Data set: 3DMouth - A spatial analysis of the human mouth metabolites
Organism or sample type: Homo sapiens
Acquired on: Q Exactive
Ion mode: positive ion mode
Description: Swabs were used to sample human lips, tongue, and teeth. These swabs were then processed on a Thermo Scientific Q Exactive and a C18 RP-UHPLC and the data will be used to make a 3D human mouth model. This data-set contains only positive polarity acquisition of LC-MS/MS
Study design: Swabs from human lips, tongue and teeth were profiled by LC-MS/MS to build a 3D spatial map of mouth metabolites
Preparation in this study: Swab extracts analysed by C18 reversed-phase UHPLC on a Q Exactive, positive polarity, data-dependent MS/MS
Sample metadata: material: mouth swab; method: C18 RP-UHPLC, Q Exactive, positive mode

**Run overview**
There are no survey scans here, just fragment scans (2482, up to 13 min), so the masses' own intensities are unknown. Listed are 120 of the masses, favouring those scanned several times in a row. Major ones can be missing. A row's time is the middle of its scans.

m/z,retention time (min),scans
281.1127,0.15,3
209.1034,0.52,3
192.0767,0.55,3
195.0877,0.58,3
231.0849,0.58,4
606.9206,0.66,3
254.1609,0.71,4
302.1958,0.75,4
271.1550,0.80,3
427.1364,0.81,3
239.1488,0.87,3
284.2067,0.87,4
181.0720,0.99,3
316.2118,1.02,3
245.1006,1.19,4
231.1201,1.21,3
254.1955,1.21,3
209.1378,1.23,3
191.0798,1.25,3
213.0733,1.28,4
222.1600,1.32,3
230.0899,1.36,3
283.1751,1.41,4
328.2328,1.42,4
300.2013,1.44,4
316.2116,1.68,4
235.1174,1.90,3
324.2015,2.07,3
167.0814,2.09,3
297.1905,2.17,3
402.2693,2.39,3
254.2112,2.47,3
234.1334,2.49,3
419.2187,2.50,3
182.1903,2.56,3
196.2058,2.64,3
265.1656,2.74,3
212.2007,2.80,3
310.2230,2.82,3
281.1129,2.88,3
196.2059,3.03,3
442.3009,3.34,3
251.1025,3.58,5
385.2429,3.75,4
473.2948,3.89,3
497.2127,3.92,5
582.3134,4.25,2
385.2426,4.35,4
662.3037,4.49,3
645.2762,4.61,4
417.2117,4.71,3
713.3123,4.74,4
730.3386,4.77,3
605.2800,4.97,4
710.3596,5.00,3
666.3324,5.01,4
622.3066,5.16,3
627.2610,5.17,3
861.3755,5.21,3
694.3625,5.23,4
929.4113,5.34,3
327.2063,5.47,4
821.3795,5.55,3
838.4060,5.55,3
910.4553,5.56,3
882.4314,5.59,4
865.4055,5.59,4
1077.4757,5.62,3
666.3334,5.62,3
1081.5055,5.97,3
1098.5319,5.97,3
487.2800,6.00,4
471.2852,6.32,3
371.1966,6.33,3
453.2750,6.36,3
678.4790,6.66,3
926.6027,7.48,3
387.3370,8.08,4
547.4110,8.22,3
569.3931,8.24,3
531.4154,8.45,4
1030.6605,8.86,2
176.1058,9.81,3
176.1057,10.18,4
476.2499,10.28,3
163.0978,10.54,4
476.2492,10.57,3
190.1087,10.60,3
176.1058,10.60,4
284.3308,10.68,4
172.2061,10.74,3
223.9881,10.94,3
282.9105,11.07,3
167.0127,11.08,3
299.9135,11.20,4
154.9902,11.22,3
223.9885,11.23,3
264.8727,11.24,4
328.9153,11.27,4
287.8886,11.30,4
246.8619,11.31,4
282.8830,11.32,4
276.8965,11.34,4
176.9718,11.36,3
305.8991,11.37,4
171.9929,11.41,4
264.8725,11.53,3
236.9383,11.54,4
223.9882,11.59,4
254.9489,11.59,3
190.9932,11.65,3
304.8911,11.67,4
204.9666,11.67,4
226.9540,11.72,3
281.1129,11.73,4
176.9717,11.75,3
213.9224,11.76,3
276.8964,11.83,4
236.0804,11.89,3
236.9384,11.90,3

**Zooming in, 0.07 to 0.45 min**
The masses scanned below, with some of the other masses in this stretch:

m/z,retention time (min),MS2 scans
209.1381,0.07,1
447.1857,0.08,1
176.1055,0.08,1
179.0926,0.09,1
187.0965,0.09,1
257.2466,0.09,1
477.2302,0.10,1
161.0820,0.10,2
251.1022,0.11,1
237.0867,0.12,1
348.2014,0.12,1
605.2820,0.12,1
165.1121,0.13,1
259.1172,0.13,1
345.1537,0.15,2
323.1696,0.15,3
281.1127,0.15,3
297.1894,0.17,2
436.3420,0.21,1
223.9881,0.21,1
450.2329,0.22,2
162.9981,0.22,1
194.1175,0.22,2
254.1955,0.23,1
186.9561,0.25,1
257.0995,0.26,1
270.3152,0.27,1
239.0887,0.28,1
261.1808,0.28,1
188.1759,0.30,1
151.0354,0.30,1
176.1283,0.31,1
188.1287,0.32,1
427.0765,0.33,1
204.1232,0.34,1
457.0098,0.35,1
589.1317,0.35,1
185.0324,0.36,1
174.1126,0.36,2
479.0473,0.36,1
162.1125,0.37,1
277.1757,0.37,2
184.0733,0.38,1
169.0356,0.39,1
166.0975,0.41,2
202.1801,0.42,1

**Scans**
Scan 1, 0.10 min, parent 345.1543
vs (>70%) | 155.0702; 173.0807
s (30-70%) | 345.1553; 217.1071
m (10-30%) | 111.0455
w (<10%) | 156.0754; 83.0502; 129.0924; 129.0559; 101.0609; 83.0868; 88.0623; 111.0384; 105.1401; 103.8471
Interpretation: Composition C16H25O8+; not identified further.
Peak formulas, by exact mass: 345.1553 C16H25O8+ precursor | 217.1071 C10H17O5+ | 129.0924 C7H13O2+ | 129.0559 C6H9O3+ | 111.0455 C6H7O2+ | 101.0609 C5H9O2+ | 83.0868 C6H11+ | 83.0502 C5H7O+

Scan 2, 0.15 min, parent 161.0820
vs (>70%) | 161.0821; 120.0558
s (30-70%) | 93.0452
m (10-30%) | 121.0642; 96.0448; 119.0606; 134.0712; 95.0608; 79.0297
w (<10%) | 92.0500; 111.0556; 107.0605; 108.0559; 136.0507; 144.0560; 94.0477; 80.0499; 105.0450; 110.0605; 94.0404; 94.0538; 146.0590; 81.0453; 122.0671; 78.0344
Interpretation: Composition C8H9N4+; not identified further.
Peak formulas, by exact mass: 161.0821 C8H9N4+ precursor | 134.0712 C7H8N3+ | 120.0558 C6H6N3+ | 119.0606 C7H7N2+ | 108.0559 C5H6N3+ | 107.0605 C6H7N2+ | 95.0608 C5H7N2+ | 93.0452 C5H5N2+ | 92.0500 C6H6N+ | 79.0297 C4H3N2+

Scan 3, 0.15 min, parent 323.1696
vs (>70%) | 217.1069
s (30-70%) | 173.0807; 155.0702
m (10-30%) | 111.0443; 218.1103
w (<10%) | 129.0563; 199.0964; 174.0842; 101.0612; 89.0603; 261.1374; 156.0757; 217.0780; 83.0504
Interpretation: Composition C14H27O8+; not identified further.
Peak formulas, by exact mass: 217.1069 C10H17O5+ | 129.0563 C6H9O3+ | 111.0443 C6H7O2+ | 101.0612 C5H9O2+ | 89.0603 C4H9O2+

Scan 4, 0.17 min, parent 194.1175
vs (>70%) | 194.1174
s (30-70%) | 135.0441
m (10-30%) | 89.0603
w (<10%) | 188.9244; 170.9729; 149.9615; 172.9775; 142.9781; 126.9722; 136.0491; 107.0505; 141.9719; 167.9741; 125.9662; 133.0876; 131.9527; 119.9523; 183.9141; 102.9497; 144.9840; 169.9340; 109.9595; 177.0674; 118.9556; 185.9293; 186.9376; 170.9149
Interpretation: Composition C11H16NO2+; not identified further.
Peak formulas, by exact mass: 194.1174 C11H16NO2+ precursor | 135.0441 C8H7O2+ | 107.0505 C7H7O+

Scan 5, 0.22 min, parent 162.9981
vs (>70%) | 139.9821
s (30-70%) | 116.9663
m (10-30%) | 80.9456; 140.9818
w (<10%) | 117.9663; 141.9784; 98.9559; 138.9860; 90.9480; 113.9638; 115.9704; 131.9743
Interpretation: Likely inorganic or metal-containing ion.

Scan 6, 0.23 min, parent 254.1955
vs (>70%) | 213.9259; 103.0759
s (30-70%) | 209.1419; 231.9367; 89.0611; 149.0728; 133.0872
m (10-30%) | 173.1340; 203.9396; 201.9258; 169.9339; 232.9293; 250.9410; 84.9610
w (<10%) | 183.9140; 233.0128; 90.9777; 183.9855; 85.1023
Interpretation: Ion formula probably C11H28NO5+. Some main peaks are unassigned, so the spectrum may be mixed.

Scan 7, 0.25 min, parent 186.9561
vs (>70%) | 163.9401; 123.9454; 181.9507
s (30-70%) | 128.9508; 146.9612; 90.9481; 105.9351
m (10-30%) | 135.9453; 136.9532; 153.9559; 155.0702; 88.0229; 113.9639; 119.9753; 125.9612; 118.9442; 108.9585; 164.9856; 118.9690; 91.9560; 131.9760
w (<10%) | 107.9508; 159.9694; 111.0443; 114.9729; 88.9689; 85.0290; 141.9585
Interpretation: Likely inorganic or metal-containing ion.

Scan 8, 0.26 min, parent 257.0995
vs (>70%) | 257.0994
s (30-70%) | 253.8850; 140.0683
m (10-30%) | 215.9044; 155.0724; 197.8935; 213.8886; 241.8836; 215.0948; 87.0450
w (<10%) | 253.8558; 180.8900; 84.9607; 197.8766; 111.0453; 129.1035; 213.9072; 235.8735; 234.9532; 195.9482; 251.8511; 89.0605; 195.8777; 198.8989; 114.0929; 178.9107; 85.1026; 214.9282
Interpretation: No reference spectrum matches. Formula: undetermined. Small ions: 89.0605 C4H9O2+, 87.0450 C4H7O2+, 85.1026 C6H13+.

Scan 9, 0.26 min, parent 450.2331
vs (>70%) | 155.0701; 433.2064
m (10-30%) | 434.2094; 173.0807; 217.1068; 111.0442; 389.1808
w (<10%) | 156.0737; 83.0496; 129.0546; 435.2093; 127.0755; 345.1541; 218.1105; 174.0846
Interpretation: Likely 1,4,7,14,17,20-hexaoxacyclohexacosane-8,13,21,26-tetrone, O=C1CCCCC(=O)OCCOCCOC(=O)CCCCC(=O)OCCOCCO1 (C20H32O10, [M+NH4]+).
Candidates for C20H32O10 [M+NH4]+, with the chance of each: 0.74 1,4,7,14,17,20-hexaoxacyclohexacosane-8,13,21,26-tetrone, O=C1CCCCC(=O)OCCOCCOC(=O)CCCCC(=O)OCCOCCO1 | 0.26 not listed
Peak formulas, by exact mass: 433.2064 C20H33O10+ | 389.1808 C18H29O9+ | 217.1068 C10H17O5+ | 129.0546 C6H9O3+ | 111.0442 C6H7O2+ | 83.0496 C5H7O+

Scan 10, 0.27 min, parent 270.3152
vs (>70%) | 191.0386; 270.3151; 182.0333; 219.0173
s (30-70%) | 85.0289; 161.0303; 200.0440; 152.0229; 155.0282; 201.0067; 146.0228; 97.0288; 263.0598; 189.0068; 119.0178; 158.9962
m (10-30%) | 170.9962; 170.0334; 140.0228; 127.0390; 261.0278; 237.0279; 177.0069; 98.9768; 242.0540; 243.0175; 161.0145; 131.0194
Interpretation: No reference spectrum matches. Formula: undetermined.

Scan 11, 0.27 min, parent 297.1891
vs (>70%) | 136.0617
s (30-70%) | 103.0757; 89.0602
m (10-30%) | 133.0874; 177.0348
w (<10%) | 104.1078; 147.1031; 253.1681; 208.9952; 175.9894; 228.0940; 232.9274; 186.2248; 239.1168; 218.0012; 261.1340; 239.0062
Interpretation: Ion formula probably C13H29O7+.
Peak formulas, by exact mass: 147.1031 C7H15O3+ | 103.0757 C5H11O2+ | 89.0602 C4H9O2+

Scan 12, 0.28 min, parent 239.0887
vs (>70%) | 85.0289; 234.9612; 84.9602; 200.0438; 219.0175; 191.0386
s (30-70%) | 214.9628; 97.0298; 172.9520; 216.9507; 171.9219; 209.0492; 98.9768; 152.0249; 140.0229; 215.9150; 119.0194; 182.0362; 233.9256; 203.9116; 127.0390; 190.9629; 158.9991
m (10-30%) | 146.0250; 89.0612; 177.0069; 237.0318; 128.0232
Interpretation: Composition C10H16NaO5+; not identified further. Another ion of the same compound would help confirm this. Some main peaks are unassigned, so the spectrum may be mixed.

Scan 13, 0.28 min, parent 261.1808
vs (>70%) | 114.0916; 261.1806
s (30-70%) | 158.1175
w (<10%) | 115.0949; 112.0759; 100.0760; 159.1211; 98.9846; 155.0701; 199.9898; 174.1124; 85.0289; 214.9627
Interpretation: C12H25N2O4+; most likely C12H24N2O4 as [M+H]+. No structure assigned.
Candidates for C12H24N2O4 [M+H]+, with the chance of each: 0.12 [O-][N+]1(CCOCCN2CCOCC2)CCOCC1 (in silico) | 0.88 not listed
Peak formulas, by exact mass: 261.1806 C12H25N2O4+ precursor | 158.1175 C8H16NO2+ | 114.0916 C6H12NO+ | 112.0759 C6H10NO+ | 100.0760 C5H10NO+

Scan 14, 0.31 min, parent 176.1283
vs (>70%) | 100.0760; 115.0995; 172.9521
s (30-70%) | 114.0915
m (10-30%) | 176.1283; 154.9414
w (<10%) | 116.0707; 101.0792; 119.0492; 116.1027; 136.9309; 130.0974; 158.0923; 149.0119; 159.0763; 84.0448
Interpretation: Composition C8H18NO3+; not identified further.
Peak formulas, by exact mass: 176.1283 C8H18NO3+ precursor | 116.0707 C5H10NO2+ | 114.0915 C6H12NO+ | 100.0760 C5H10NO+

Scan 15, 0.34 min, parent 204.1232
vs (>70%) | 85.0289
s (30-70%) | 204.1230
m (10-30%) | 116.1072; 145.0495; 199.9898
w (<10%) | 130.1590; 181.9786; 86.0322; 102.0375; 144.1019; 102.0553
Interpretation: Composition C9H18NO4+; not identified further.
Peak formulas, by exact mass: 204.1230 C9H18NO4+ precursor | 145.0495 C6H9O4+ | 144.1019 C7H14NO2+ | 116.1072 C6H14NO+ | 85.0289 C4H5O2+

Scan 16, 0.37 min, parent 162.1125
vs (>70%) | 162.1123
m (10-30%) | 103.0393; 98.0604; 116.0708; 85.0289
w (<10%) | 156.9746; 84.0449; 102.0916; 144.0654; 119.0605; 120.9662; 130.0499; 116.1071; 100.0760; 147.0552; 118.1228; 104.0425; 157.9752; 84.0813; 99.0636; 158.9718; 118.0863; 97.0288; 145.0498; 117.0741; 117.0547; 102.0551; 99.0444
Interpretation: Composition C7H16NO3+; not identified further.
Peak formulas, by exact mass: 162.1123 C7H16NO3+ precursor | 118.1228 C6H16NO+ | 118.0863 C5H12NO2+ | 116.1071 C6H14NO+ | 116.0708 C5H10NO2+ | 103.0393 C4H7O3+ | 102.0916 C5H12NO+ | 100.0760 C5H10NO+ | 98.0604 C5H8NO+ | 85.0289 C4H5O2+ | 84.0813 C5H10N+ | 84.0449 C4H6NO+

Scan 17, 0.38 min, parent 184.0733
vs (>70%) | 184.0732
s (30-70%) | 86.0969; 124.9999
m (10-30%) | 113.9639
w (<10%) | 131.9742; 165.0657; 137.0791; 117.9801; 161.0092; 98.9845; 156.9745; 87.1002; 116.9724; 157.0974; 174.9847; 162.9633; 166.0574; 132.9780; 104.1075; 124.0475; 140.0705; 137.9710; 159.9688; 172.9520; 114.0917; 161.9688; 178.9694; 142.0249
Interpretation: Composition C5H15NO4P+; not identified further.
Peak formulas, by exact mass: 184.0732 C5H15NO4P+ precursor | 124.9999 C2H6O4P+ | 98.9845 H4O4P+ | 86.0969 C5H12N+

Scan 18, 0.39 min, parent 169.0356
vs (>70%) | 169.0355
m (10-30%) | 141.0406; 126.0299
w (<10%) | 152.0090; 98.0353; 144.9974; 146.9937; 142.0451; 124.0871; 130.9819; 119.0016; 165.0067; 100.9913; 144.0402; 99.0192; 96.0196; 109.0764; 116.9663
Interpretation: [M+H]+, C5H4N4O3, O=c1[nH]c(=O)c2[nH]c(=O)[nH]c2[nH]1, Uric acid [level 2] No standard was run, so an isomer is possible.
Peak formulas, by exact mass: 169.0355 C5H5N4O3+ precursor | 141.0406 C4H5N4O2+ | 126.0299 C4H4N3O2+ | 99.0192 C3H3N2O2+ | 98.0353 C3H4N3O+ | 96.0196 C3H2N3O+

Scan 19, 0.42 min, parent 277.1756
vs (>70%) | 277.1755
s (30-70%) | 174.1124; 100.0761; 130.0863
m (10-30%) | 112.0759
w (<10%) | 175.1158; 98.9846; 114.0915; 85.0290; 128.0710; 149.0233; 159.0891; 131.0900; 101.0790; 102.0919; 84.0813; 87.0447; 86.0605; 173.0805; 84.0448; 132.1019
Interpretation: C12H25N2O5+; most likely C12H24N2O5 as [M+H]+. No structure assigned.
Candidates for C12H24N2O5 [M+H]+, with the chance of each: 0.15 [O-][N+]1(CCOCC[N+]2([O-])CCOCC2)CCOCC1 (in silico) | 0.04 4-[2-(2-morpholin-4-yloxyethoxy)ethoxy]morpholine, C(CON1CCOCC1)OCCON1CCOCC1 | 0.81 not listed
Peak formulas, by exact mass: 277.1755 C12H25N2O5+ precursor | 174.1124 C8H16NO3+ | 149.0233 C8H5O3+ | 130.0863 C6H12NO2+ | 128.0710 C6H10NO2+ | 114.0915 C6H12NO+ | 112.0759 C6H10NO+ | 100.0761 C5H10NO+ | 85.0290 C4H5O2+

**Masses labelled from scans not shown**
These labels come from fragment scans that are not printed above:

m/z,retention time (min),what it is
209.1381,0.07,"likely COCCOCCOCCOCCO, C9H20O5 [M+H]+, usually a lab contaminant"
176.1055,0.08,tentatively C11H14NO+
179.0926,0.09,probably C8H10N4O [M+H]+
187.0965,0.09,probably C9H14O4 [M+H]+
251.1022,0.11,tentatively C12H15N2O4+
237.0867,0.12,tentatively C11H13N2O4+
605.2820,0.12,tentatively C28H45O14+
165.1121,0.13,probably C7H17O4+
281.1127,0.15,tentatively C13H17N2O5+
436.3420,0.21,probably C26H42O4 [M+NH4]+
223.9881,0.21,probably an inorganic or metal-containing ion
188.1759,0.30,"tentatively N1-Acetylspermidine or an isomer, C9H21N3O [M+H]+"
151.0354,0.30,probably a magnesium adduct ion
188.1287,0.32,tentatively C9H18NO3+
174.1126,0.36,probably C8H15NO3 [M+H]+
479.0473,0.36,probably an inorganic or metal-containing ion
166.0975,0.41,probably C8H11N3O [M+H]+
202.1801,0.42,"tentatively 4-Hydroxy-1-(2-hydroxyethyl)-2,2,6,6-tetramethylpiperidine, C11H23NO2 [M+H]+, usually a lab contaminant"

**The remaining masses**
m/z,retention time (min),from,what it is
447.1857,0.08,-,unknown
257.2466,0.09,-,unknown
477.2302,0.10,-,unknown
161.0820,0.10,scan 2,C8H9N4+
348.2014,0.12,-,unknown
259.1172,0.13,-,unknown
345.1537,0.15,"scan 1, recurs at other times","C16H25O8+ (perhaps background, or a peak's tail)"
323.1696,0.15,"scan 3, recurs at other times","C14H27O8+ (perhaps background, or a peak's tail)"
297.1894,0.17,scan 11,tentatively C13H29O7+
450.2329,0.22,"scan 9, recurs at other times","likely 1,4,7,14,17,20-hexaoxacyclohexacosane-8,13,21,26-tetrone, C20H32O10 [M+NH4]+, usually a lab contaminant (perhaps background, or a peak's tail)"
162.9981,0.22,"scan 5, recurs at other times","probably an inorganic or metal-containing ion (perhaps background, or a peak's tail)"
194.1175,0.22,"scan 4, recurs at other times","C11H16NO2+ (perhaps background, or a peak's tail)"
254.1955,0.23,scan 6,tentatively C11H28NO5+ (the spectrum may be mixed)
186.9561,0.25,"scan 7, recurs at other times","probably an inorganic or metal-containing ion (perhaps background, or a peak's tail)"
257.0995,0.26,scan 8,unknown
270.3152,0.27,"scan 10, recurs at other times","unknown (perhaps background, or a peak's tail)"
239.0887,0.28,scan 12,probably C10H16NaO5+ (the spectrum may be mixed)
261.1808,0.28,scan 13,probably C12H24N2O4 [M+H]+
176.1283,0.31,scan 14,C8H18NO3+
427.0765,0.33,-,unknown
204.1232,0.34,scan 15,C9H18NO4+
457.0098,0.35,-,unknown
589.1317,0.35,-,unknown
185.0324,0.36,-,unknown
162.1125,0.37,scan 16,C7H16NO3+
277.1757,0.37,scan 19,probably C12H24N2O5 [M+H]+
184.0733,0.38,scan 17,C5H15NO4P+
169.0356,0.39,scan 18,"putatively Uric acid, C5H4N4O3 [M+H]+"